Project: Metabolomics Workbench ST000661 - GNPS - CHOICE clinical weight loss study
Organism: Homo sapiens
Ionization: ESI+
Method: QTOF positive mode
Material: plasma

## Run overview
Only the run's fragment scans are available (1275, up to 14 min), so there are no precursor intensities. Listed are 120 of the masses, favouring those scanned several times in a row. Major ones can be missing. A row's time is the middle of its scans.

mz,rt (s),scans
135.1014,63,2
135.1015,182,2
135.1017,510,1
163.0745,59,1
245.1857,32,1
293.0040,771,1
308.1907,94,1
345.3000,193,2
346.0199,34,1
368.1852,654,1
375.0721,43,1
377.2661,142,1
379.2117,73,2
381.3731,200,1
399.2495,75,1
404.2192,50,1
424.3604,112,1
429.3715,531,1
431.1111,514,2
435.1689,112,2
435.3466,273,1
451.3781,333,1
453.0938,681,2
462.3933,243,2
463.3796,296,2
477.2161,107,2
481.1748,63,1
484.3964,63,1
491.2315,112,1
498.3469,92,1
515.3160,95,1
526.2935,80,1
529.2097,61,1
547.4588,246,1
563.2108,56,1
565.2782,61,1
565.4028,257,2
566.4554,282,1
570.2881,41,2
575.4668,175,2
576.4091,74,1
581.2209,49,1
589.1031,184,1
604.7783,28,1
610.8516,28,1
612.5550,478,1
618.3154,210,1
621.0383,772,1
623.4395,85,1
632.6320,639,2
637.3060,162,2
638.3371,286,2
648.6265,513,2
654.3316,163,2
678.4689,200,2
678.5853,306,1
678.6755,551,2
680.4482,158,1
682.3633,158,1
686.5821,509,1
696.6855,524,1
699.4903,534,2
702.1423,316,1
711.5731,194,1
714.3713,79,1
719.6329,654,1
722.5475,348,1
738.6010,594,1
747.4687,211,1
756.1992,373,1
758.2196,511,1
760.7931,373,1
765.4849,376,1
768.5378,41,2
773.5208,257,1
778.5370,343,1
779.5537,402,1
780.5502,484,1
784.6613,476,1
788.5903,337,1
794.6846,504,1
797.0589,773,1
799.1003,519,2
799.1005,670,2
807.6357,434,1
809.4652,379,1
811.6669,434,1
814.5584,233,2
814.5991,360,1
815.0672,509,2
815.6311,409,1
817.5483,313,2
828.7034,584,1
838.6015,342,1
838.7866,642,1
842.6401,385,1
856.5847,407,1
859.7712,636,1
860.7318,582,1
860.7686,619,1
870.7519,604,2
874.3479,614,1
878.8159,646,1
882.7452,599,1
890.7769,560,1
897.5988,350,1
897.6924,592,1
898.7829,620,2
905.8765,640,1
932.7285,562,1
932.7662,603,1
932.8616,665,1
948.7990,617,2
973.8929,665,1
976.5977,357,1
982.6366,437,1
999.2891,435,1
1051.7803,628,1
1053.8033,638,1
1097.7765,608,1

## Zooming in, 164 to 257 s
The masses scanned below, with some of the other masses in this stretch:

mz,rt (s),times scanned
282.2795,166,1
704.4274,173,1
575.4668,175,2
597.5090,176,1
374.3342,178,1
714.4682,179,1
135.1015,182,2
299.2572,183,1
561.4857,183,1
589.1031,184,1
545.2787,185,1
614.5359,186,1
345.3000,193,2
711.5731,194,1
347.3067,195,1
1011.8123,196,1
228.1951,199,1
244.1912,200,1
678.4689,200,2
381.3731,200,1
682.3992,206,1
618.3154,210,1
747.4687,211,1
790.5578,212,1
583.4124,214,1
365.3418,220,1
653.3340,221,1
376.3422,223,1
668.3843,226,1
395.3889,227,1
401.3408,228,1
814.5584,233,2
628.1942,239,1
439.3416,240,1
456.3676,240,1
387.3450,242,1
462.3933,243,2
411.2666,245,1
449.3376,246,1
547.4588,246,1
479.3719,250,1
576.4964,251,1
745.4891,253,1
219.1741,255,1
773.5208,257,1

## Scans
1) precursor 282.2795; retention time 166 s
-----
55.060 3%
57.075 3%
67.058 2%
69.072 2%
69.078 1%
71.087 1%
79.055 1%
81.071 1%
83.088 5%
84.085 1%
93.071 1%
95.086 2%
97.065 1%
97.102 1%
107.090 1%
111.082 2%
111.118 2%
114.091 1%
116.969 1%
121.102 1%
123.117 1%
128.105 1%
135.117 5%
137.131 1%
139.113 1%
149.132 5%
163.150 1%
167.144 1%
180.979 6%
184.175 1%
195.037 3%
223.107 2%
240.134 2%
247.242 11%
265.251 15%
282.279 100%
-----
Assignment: Composition C18H36NO+; not identified further. (p = 0.97).
Annotated peaks: 79.055: C6H7+ | 93.071: C7H9+ | 95.086: C7H11+ | 97.065: C6H9O+ | 123.117: C9H15+ | 135.117: C10H15+ | 139.113: C9H15O+ | 149.132: C11H17+ | 247.242: C18H31+ (H2O + NH3 lost) | 265.251: C18H33O+ (NH3 lost) | 282.279: C18H36NO+ precursor

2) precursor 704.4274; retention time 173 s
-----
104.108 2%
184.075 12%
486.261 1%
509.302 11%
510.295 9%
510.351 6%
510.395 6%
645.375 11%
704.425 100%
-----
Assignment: Level 4: C39H63NO8P+.
Annotated peaks: 184.075: C12H10NO+ | 486.261: C24H41NO7P+ | 509.302: C28H46O6P+ | 510.395: C33H52NO3+ | 704.425: C39H63NO8P+ precursor

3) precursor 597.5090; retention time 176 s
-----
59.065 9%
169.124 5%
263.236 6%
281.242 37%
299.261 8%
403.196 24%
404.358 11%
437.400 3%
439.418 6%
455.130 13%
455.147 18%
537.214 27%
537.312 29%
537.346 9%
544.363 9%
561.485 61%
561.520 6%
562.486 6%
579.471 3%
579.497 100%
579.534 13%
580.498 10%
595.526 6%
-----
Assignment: Best ion formula, uncertain: C36H69O6+.

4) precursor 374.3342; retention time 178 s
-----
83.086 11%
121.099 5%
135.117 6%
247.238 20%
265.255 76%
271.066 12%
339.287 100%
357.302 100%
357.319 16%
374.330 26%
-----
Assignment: Small ions: 135.117 C10H15+, 83.086 C6H11+. No formula scored well. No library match.

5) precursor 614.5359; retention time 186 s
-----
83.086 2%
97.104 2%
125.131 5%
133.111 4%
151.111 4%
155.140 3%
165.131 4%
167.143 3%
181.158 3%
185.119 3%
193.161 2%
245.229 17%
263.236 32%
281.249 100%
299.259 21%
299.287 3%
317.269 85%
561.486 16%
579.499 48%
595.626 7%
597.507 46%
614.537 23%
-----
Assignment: Ion C36H72NO6+, likely [M+NH4]+ of C36H68O6; structure open. (p = 0.90).
Annotated peaks: 263.236: C18H31O+ | 281.249: C18H33O2+ | 299.259: C18H35O3+ | 317.269: C18H37O4+ | 561.486: C36H65O4+ (2 H2O + NH3 lost) | 579.499: C36H67O5+ (H2O + NH3 lost) | 597.507: C36H69O6+ (NH3 lost) | 614.537: C36H72NO6+ precursor

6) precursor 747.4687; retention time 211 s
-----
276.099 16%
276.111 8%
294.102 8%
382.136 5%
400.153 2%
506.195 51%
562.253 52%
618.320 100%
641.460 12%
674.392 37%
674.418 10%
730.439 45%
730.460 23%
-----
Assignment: Candidate ion formulas, none certain: C43H63N4O7+, score 0.21. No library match.

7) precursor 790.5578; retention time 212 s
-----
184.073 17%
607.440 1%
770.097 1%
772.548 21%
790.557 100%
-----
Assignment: Composition C42H81NO10P+; not identified further. (p = 0.95).
Annotated peaks: 184.073: C5H15NO4P+ | 772.548: C42H79NO9P+ (H2O lost) | 790.557: C42H81NO10P+ precursor

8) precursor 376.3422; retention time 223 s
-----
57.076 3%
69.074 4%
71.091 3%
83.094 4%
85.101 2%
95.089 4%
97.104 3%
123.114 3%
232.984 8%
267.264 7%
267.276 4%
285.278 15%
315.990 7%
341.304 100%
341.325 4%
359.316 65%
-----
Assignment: Composition C21H46NO4+; not identified further. This ion alone may not settle the call. (p = 0.94).
Annotated peaks: 285.278: C18H37O2+ (C3H9NO2 lost) | 341.304: C21H41O3+ (H2O + NH3 lost) | 359.316: C21H43O4+ (NH3 lost)

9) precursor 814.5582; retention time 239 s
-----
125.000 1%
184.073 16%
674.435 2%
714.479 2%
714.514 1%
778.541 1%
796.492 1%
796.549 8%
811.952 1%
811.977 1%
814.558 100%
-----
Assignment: Ion C44H81NO10P+, likely [M+H]+ of C44H80NO10P; structure open. (p = 0.79).
Annotated peaks: 125.000: C2H6O4P+ | 184.073: C5H15NO4P+ | 674.435: C35H65NO9P+ | 714.479: C39H71O9P+• | 796.549: C44H79NO9P+ (H2O lost) | 814.558: C44H81NO10P+ precursor

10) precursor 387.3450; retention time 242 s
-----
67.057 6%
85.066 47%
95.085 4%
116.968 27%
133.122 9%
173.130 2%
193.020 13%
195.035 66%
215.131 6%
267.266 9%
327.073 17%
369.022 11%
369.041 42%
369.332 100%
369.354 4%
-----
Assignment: Ion C23H47O4+, likely [M+H]+ of C23H46O4; structure open.

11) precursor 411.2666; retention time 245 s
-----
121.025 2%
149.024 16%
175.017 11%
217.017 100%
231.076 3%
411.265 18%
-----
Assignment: Candidate ion formulas, none certain: C22H39N2O3S+, score 0.38. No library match.

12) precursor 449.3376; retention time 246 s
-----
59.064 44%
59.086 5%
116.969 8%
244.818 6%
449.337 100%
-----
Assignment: Best ion formula, uncertain: C29H46NaO2+. This ion alone may not settle the call.

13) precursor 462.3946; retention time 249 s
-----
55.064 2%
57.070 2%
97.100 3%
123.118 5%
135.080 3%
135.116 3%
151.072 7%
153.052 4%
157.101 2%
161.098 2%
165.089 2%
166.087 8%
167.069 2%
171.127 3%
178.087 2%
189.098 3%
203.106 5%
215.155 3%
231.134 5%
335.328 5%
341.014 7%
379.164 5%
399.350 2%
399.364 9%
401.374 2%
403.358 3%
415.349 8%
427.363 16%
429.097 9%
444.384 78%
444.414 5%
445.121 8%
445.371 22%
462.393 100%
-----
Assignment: Composition C29H52NO3+; not identified further. This scan alone may not settle the call. (p = 0.90).
Annotated peaks: 123.118: C9H15+ | 166.087: C9H12NO2+ | 203.106: C13H15O2+ | 399.364: C28H47O+ (CH5NO2 lost) | 444.384: C29H50NO2+ (H2O lost) | 445.371: C29H49O3+ (NH3 lost) | 462.393: C29H52NO3+ precursor

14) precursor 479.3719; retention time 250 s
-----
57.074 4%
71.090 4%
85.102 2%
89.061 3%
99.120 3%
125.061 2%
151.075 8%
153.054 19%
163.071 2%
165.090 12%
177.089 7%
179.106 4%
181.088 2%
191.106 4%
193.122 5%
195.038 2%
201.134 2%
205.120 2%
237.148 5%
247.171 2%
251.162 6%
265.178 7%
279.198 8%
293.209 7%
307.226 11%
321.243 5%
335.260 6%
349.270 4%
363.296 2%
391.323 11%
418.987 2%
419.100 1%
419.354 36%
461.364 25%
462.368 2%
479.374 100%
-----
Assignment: Ion C29H51O5+, likely [M+H]+ of C29H50O5; structure open. (p = 0.83).
Annotated peaks: 125.061: C7H9O2+ | 151.075: C9H11O2+ | 153.054: C8H9O3+ | 165.090: C10H13O2+ | 179.106: C11H15O2+ | 191.106: C12H15O2+ | 193.122: C12H17O2+ | 237.148: C14H21O3+ | 307.226: C19H31O3+ | 321.243: C20H33O3+ | 335.260: C21H35O3+ | 391.323: C25H43O3+ (C4H8O2 lost) | 419.354: C27H47O3+ (C2H4O2 lost) | 461.364: C29H49O4+ (H2O lost) | 479.374: C29H51O5+ precursor

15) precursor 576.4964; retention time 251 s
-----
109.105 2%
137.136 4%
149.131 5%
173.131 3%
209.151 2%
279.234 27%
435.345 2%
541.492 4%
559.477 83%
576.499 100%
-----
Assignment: Best ion formula, uncertain: C36H66NO4+. This scan alone may not settle the call.

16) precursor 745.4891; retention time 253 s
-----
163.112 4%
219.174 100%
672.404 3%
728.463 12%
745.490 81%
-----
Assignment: [M+NH4]+ of C44H61N3O6; best candidate, uncertain: CC(C)(C)c1cc(Cn2c(=O)n(Cc3cc(C(C)(C)C)c(O)c(C(C)(C)C)c3)c(=O)n(Cc3cc(C(C)(C)C)c(O)c(C(C)(C)C)c3)c2=O)ccc1O. (p = 0.67).
Annotated peaks: 163.112: C11H15O+ | 219.174: C15H23O+ | 728.463: C44H62N3O6+ (NH3 lost) | 745.490: C44H65N4O6+ precursor
Possible structures for C44H61N3O6 [M+NH4]+ (probability): 67% CC(C)(C)c1cc(Cn2c(=O)n(Cc3cc(C(C)(C)C)c(O)c(C(C)(C)C)c3)c(=O)n(Cc3cc(C(C)(C)C)c(O)c(C(C)(C)C)c3)c2=O)ccc1O | 33% something else

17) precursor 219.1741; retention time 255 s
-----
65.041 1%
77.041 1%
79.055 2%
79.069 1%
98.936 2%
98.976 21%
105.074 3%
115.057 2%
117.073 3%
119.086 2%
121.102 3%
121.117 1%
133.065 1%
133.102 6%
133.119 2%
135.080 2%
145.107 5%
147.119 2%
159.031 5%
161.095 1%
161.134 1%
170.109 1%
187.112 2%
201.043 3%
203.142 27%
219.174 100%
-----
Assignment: Composition C15H23O+; not identified further. This scan alone may not settle the call.

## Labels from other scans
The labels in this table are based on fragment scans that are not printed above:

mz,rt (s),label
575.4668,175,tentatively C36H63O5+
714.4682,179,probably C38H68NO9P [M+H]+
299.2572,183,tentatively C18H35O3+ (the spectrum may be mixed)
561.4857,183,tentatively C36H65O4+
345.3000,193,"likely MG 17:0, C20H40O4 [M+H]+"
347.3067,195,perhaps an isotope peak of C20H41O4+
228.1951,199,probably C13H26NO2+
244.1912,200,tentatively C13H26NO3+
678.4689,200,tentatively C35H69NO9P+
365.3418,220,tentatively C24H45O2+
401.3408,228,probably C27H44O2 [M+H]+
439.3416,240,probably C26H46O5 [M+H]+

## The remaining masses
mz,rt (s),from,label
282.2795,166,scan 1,C18H36NO+
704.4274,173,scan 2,C39H63NO8P+
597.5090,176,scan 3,tentatively C36H69O6+
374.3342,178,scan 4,not assigned
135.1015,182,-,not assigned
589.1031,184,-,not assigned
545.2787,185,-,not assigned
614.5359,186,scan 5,probably C36H68O6 [M+NH4]+
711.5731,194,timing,probably [2M+Na]+ of the molecule that gives 345.3000 (likely MG 17:0)
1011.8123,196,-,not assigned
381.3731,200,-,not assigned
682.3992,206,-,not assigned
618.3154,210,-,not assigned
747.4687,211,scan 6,not assigned
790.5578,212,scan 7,C42H81NO10P+
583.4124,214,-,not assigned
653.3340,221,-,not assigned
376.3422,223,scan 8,probably C21H46NO4+
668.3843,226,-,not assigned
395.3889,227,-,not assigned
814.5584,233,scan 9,probably C44H80NO10P [M+H]+
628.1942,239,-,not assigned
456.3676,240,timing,probably [M+NH4]+ of the molecule that gives 439.3416 (C26H46O5)
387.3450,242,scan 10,probably C23H46O4 [M+H]+
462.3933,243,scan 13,probably C29H52NO3+
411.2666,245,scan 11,not assigned
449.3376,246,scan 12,tentatively C29H46NaO2+
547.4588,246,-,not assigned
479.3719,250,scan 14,probably C29H50O5 [M+H]+
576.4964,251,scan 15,tentatively C36H66NO4+
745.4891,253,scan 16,"tentatively CC(C)(C)c1cc(Cn2c(=O)n(Cc3cc(C(C)(C)C)c(O)c(C(C)(C)C)c3)c(=O)n(Cc3cc(C(C)(C)C)c(O)c(C(C)(C)C)c3)c2=O)ccc1O, C44H61N3O6 [M+NH4]+, usually a lab contaminant"
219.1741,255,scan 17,probably C15H23O+
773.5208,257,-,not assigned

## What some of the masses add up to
- At 193 s, 2 masses probably come from one molecule, likely MG 17:0 (C20H40O4): 345.3000 [M+H]+ and 711.5731 [2M+Na]+.
- At 240 s, 2 masses probably come from one molecule, C26H46O5: 439.3416 [M+H]+ and 456.3676 [M+NH4]+.